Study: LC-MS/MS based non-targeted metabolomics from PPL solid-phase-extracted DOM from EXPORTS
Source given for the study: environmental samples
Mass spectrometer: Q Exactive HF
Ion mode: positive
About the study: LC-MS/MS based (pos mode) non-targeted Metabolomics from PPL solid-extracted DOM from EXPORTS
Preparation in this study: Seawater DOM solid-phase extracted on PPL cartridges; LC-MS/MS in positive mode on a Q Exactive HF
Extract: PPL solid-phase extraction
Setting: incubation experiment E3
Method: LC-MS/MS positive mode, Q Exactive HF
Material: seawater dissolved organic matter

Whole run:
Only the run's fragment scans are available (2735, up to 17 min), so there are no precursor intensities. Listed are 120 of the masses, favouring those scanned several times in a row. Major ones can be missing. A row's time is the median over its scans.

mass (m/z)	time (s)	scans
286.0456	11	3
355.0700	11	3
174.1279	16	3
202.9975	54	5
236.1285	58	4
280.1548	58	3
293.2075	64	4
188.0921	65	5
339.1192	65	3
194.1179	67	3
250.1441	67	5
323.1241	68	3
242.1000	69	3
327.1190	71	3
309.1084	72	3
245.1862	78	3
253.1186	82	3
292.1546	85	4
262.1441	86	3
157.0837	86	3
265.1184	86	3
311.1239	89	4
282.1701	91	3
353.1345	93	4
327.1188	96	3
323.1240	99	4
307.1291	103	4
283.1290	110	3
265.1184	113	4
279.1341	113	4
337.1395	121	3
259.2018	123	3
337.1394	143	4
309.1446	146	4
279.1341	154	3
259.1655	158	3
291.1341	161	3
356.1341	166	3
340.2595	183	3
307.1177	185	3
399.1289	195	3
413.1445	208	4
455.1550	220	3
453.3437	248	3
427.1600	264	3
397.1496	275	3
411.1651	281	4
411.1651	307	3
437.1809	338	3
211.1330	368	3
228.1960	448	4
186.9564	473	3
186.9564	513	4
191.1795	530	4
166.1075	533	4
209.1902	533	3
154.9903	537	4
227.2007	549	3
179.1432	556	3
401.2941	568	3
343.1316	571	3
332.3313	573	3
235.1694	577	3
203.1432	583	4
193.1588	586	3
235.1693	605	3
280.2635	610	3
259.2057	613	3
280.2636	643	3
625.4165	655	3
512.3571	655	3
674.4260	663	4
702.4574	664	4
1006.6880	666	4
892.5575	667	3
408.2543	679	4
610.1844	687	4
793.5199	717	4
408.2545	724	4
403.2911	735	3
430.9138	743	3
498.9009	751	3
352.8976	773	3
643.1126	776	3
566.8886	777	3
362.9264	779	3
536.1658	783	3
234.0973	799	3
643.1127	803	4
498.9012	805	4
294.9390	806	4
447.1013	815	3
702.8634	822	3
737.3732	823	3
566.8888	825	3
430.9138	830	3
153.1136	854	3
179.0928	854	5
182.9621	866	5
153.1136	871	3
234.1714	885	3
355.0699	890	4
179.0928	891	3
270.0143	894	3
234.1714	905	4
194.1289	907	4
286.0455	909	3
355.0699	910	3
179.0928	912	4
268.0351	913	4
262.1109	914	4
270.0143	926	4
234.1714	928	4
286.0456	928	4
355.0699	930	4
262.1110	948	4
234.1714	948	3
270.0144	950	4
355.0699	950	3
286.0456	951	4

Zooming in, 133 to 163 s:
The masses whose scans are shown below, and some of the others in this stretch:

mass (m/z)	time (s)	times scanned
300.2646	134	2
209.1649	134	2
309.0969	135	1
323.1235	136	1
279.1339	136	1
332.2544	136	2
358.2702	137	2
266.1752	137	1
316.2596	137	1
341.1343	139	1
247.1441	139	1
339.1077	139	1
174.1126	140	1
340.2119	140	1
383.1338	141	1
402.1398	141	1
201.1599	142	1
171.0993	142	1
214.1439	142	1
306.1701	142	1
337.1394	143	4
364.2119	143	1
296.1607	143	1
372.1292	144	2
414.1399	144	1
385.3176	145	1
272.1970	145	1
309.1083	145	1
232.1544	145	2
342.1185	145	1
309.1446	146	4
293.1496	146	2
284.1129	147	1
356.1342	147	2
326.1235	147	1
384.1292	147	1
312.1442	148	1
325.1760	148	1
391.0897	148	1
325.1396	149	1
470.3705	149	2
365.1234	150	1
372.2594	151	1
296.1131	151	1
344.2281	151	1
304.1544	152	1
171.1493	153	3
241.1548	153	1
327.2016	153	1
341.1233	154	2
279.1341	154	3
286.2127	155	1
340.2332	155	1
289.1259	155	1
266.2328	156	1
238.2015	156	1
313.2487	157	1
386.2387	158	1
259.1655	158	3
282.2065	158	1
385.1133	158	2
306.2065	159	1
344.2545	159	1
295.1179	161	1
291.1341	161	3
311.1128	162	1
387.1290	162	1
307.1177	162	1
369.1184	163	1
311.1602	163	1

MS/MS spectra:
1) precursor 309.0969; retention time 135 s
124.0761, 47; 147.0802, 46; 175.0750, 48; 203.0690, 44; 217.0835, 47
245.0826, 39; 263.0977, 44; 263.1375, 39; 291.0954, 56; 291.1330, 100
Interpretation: Mass differences fit CH2O2 + H2O to 245.0826. Peaks explained: 175.0750 C11H11O2+, 147.0802 C10H11O+. Likely formula C15H16O7 ([M+H]+, ion C15H17O7+).

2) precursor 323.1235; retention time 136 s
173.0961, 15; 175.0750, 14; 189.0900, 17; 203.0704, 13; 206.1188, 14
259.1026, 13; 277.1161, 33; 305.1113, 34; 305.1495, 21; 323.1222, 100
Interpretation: No formula scored well. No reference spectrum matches.

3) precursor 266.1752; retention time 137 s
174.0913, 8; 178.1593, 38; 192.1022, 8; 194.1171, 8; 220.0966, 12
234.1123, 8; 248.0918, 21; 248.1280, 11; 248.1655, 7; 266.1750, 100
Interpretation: Mass differences fit H2O to 248.1655. The ion is C15H24NO3+.

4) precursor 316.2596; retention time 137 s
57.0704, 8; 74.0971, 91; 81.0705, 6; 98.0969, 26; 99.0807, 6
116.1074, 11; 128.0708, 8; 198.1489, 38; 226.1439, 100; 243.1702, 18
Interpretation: Best ion formula, uncertain: C16H34N3O3+. This ion alone may not settle the call.

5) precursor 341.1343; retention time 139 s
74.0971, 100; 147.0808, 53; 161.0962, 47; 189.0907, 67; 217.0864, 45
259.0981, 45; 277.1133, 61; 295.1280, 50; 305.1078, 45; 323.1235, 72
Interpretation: Reads as calcium adduct ion (CaC9H25N4O7+).

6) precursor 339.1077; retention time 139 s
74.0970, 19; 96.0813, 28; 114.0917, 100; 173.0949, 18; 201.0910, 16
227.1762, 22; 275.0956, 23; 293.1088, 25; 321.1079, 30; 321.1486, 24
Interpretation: The ion is C16H19O8+. This scan alone may not settle the call.

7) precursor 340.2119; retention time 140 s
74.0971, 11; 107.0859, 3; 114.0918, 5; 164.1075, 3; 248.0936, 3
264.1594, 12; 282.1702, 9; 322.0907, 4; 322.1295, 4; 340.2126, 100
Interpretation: Best ion formula, uncertain: C18H30NO5+.

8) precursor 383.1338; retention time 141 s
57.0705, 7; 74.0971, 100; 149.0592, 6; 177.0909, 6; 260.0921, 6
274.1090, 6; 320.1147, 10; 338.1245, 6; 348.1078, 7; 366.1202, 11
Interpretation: The ion is C18H23O9+. This scan alone may not settle the call. Some main peaks are unassigned, so the spectrum may be mixed.

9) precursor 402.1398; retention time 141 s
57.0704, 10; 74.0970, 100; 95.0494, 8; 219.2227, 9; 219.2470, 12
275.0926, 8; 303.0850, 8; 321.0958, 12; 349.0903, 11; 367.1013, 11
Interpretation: Best ion formula, uncertain: C17H24NO10+. This ion alone may not settle the call.

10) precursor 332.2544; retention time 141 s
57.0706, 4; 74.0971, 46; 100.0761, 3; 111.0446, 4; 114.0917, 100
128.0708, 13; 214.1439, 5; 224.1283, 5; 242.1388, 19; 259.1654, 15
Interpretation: Best ion formula, uncertain: C16H34N3O4+.

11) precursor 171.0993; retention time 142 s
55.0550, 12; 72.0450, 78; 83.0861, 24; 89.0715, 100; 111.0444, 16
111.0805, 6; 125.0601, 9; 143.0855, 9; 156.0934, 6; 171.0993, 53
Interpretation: Fragments with one fitting formula: 125.0601 C7H9O2+, 111.0444 C6H7O2+. No formula scored well. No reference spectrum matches.

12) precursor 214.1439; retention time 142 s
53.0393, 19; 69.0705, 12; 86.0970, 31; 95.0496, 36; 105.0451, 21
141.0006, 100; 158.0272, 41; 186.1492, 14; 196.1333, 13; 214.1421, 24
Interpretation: Mass differences fit H2O to 196.1333, CO to 186.1492. The ion is C11H20NO3+.

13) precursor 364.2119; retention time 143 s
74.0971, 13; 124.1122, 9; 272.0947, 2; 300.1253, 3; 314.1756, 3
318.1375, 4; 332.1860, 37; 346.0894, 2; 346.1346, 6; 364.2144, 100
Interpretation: Mass differences fit CH4O to 332.1860. Fragments: 332.1860 C19H26NO4+, 314.1756 C19H24NO3+, 124.1122 C8H14N+, 74.0971 C4H12N+. Best ion formula, uncertain: C20H30NO5+.

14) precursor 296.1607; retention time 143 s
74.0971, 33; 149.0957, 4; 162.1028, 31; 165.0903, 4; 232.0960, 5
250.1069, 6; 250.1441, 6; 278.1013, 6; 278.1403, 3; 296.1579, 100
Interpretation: Fragments with one fitting formula: 162.1028 C9H12N3+, 74.0971 C4H12N+. Tentative formulas, best first: C14H22N3O4+, score 0.21. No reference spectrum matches.

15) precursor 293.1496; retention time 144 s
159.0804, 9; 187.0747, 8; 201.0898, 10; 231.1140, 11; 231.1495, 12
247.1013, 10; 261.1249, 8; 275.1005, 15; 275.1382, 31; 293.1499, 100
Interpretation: Mass differences fit CH4O to 261.1249. The ion is C15H21N2O4+. This scan alone may not settle the call.

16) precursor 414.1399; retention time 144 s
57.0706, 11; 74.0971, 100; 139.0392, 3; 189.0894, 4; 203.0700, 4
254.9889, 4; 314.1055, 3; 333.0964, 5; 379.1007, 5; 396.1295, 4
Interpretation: Fragments with one fitting formula: 74.0971 C4H12N+. Tentative formulas, best first: C18H23F2N3O4P+, score 0.67. Top candidate: [M+H]+ of C18H22F2N3O4P. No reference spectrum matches.

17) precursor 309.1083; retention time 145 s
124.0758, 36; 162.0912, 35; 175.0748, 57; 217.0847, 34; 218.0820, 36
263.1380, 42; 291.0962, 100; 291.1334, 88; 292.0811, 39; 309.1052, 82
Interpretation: Best ion formula, uncertain: C14H17N2O6+. This scan alone may not settle the call.

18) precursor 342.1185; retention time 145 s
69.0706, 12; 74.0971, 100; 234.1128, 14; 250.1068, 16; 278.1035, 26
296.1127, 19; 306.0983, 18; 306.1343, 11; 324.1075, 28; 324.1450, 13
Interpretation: Mass differences fit 2 H2O to 306.0983, CH2O2 to 296.1127, CH2O2 + H2O to 278.1035. Assigned product ions: 306.0983 C15H16NO6+, 278.1035 C14H16NO5+, 234.1128 C13H16NO3+, 74.0971 C4H12N+, 69.0706 C5H9+. Likely formula C15H19NO8 ([M+H]+, ion C15H20NO8+).

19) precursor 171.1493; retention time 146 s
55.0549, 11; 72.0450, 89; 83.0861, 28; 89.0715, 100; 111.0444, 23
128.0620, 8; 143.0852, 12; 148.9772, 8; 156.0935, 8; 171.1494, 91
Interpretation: Tentatively 3-Cyclohexyl-1,1-dimethylurea, CN(C)C(=O)NC1CCCCC1 (C9H18N2O, [M+H]+).
Ranked candidates for C9H18N2O [M+H]+: 3-Cyclohexyl-1,1-dimethylurea, CN(C)C(=O)NC1CCCCC1 63%; something else 37%

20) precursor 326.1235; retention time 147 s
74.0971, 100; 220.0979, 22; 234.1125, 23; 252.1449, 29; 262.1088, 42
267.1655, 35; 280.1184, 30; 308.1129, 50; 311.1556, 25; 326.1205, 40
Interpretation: Mass differences fit H2O to 308.1129, CH2O2 to 280.1184, CH2O2 + H2O to 262.1088. Likely formula C15H19NO7 ([M+H]+, ion C15H20NO7+).

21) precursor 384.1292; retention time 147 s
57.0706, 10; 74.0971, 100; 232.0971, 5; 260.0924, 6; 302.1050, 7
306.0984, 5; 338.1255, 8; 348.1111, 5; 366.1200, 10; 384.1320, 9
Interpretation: Mass differences fit H2O to 366.1200. Best ion formula, uncertain: C17H22NO9+. This scan alone may not settle the call.

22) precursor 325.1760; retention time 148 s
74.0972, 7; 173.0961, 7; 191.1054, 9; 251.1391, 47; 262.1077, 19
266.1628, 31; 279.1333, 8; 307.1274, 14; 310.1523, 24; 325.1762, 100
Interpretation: Reads as calcium adduct ion (CaC10H29N4O5+).

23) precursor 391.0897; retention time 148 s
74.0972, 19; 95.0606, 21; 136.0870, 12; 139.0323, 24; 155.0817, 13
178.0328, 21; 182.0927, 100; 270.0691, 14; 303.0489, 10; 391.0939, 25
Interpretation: Fragments with one fitting formula: 155.0817 C7H11N2O2+, 136.0870 C7H10N3+, 95.0606 C5H7N2+. Tentative formulas, best first: C17H19N4O3S2+, score 0.20. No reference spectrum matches.

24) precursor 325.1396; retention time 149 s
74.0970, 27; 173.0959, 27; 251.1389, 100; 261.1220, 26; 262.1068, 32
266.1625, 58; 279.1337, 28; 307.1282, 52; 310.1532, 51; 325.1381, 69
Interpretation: Mass differences fit CH2O2 to 279.1337, C2H2O3 to 251.1389. Fragments: 251.1389 C13H19N2O3+, 173.0959 C12H13O+, 74.0970 C4H12N+. Best ion formula, uncertain: C15H21N2O6+.

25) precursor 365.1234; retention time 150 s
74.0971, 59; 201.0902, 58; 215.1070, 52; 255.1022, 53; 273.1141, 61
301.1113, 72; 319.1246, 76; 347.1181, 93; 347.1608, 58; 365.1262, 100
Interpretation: Assigned ions: 255.1022 C16H15O3+, 215.1070 C14H15O2+. Likely formula C18H20O8 ([M+H]+, ion C18H21O8+).

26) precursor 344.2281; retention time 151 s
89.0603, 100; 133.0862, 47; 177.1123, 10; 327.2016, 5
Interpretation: Fragments: 327.2016 C14H31O8+, 177.1123 C8H17O4+, 133.0862 C6H13O3+, 89.0603 C4H9O2+. Best structure, with high confidence: heptaethylene glycol, OCCOCCOCCOCCOCCOCCOCCO (C14H30O8, [M+NH4]+). Class: Organooxygen compounds.
Ranked candidates for C14H30O8 [M+NH4]+: heptaethylene glycol, OCCOCCOCCOCCOCCOCCOCCO 96%; something else 4%

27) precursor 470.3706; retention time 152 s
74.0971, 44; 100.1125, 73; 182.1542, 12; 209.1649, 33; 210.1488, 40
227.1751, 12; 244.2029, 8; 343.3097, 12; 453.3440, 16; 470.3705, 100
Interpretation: Fragment formulas: 210.1488 C12H20NO2+, 100.1125 C6H14N+, 74.0971 C4H12N+. Likely formula C24H47N5O4 ([M+H]+, ion C24H48N5O4+). Class: Carboxylic acids and derivatives.

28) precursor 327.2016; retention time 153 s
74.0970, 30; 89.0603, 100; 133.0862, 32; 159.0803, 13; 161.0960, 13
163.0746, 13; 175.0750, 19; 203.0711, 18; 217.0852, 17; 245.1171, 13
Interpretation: Elutes with scan 26, and together they fit one molecule, C14H30O8, as [M+NH4]+ there and [M+H]+ here. Tentatively heptaethylene glycol, OCCOCCOCCOCCOCCOCCOCCO (C14H30O8, [M+H]+). Class: Organooxygen compounds.
Ranked candidates for C14H30O8 [M+H]+: heptaethylene glycol, OCCOCCOCCOCCOCCOCCOCCO 61%; something else 39%

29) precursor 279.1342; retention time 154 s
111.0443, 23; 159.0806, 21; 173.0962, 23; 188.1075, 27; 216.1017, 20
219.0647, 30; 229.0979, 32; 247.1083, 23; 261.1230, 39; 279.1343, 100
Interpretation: Mass differences fit CH4O to 247.1083. Best ion formula, uncertain: C14H19N2O4+. This scan alone may not settle the call.
Ranked candidates for C14H18N2O4 [M+H]+: Moskene, Cc1c([N+](=O)[O-])cc2c(c1[N+](=O)[O-])C(C)(C)CC2(C)C 27%; something else 73%

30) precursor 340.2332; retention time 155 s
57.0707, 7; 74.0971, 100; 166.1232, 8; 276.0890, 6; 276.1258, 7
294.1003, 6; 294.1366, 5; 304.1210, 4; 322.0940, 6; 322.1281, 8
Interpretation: Fragments with one fitting formula: 74.0971 C4H12N+. No formula scored well. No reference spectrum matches.

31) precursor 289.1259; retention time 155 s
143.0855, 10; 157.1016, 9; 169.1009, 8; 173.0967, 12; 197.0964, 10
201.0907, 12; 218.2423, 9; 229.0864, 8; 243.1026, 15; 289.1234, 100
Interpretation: Fragments with one fitting formula: 157.1016 C12H13+. No formula scored well. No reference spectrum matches.

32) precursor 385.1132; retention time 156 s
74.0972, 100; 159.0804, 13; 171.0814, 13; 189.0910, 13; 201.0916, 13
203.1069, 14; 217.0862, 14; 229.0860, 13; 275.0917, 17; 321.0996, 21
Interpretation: Likely formula C17H20O10 ([M+H]+, ion C17H21O10+).

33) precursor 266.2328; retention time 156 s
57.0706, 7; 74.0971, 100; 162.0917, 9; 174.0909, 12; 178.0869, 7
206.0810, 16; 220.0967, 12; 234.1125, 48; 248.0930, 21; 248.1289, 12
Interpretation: Best ion formula, uncertain: C13H32NO4+. The call may need more than this one scan.

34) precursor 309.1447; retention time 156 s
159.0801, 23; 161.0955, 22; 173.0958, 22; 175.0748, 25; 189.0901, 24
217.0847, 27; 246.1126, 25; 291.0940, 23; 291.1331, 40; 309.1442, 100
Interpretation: Best ion formula, uncertain: C15H21N2O5+. This scan alone may not settle the call.

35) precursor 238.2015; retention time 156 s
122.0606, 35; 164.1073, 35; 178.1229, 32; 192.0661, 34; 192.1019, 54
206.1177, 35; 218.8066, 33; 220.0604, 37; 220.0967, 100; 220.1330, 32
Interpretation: No formula scored well. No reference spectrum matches.

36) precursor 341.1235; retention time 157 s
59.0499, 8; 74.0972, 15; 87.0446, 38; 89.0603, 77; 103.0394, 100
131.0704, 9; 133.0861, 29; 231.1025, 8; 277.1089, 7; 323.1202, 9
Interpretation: Likely formula C16H20O8 ([M+H]+, ion C16H21O8+).

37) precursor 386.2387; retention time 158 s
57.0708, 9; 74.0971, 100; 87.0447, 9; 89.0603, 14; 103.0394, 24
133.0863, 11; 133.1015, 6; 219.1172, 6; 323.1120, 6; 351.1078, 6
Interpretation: Peaks explained: 133.0863 C6H13O3+, 103.0394 C4H7O3+, 89.0603 C4H9O2+, 57.0708 C4H9+. Best ion formula, uncertain: C16H36NO9+.

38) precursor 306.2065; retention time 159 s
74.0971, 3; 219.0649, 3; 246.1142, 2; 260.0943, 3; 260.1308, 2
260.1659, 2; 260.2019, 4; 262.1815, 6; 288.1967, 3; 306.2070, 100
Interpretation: Mass differences fit H2O to 288.1967, CH2O2 to 260.2019, C2H6O to 260.1659. Likely formula C18H27NO3 ([M+H]+, ion C18H28NO3+).

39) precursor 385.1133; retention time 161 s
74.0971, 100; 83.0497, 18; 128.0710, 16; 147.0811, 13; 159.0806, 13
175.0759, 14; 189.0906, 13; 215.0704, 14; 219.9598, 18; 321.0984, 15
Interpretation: Mass differences fit CH2O2 + H2O to 321.0984. Best ion formula, uncertain: C17H21O10+. This scan alone may not settle the call.

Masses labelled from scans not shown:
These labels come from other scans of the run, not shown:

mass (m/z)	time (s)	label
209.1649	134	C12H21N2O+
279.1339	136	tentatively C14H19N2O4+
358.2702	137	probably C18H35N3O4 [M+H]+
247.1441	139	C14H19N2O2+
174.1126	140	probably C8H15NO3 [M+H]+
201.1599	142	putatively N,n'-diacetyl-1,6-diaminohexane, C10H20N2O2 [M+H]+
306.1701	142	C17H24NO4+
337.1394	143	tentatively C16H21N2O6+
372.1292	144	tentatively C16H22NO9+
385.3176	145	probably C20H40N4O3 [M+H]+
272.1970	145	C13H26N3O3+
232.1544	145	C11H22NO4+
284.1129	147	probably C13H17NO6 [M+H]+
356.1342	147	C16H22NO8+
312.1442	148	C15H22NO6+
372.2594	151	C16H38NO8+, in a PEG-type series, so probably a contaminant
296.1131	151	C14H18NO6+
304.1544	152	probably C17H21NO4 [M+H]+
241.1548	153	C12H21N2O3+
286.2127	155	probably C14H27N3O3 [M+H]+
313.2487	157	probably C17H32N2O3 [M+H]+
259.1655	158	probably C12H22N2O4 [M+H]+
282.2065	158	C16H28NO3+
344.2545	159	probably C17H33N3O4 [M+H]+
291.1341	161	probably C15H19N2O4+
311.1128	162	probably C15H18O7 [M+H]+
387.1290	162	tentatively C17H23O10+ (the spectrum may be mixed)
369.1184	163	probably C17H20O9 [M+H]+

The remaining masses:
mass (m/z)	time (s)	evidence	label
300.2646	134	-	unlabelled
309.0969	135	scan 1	probably C15H16O7 [M+H]+
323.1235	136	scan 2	unlabelled
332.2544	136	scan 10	tentatively C16H34N3O4+
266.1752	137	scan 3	probably C15H24NO3+
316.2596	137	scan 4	tentatively C16H34N3O3+
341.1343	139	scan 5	probably a calcium adduct ion
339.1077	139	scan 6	probably C16H19O8+
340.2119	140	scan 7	tentatively C18H30NO5+
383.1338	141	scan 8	probably C18H23O9+ (the spectrum may be mixed)
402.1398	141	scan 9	tentatively C17H24NO10+
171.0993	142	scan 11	unlabelled
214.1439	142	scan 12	probably C11H20NO3+
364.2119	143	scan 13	tentatively C20H30NO5+
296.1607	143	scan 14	unlabelled
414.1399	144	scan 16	unlabelled
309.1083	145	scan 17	tentatively C14H17N2O6+
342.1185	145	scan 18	probably C15H19NO8 [M+H]+
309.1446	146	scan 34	tentatively C15H21N2O5+
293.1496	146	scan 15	probably C15H21N2O4+
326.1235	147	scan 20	probably C15H19NO7 [M+H]+
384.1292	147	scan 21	tentatively C17H22NO9+
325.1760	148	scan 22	probably a calcium adduct ion
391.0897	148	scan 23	unlabelled
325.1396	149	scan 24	tentatively C15H21N2O6+
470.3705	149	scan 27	probably C24H47N5O4 [M+H]+
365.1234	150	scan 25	probably C18H20O8 [M+H]+
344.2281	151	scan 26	heptaethylene glycol, C14H30O8 [M+NH4]+, usually a lab contaminant
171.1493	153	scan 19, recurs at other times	tentatively 3-Cyclohexyl-1,1-dimethylurea, C9H18N2O [M+H]+ (perhaps background, or a peak's tail)
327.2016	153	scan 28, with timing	probably [M+H]+ of the molecule that gives 344.2281 (heptaethylene glycol), usually a lab contaminant
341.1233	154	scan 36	probably C16H20O8 [M+H]+
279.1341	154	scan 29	tentatively C14H19N2O4+
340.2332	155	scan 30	unlabelled
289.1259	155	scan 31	unlabelled
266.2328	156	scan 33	tentatively C13H32NO4+
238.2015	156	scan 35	unlabelled
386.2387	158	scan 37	tentatively C16H36NO9+
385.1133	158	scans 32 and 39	probably C17H20O10 [M+H]+
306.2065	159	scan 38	probably C18H27NO3 [M+H]+
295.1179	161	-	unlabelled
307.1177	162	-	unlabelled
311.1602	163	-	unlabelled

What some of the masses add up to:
- At 151 s, 2 masses probably come from one molecule, heptaethylene glycol (C14H30O8), usually a lab contaminant: 344.2281 [M+NH4]+ and 327.2016 [M+H]+.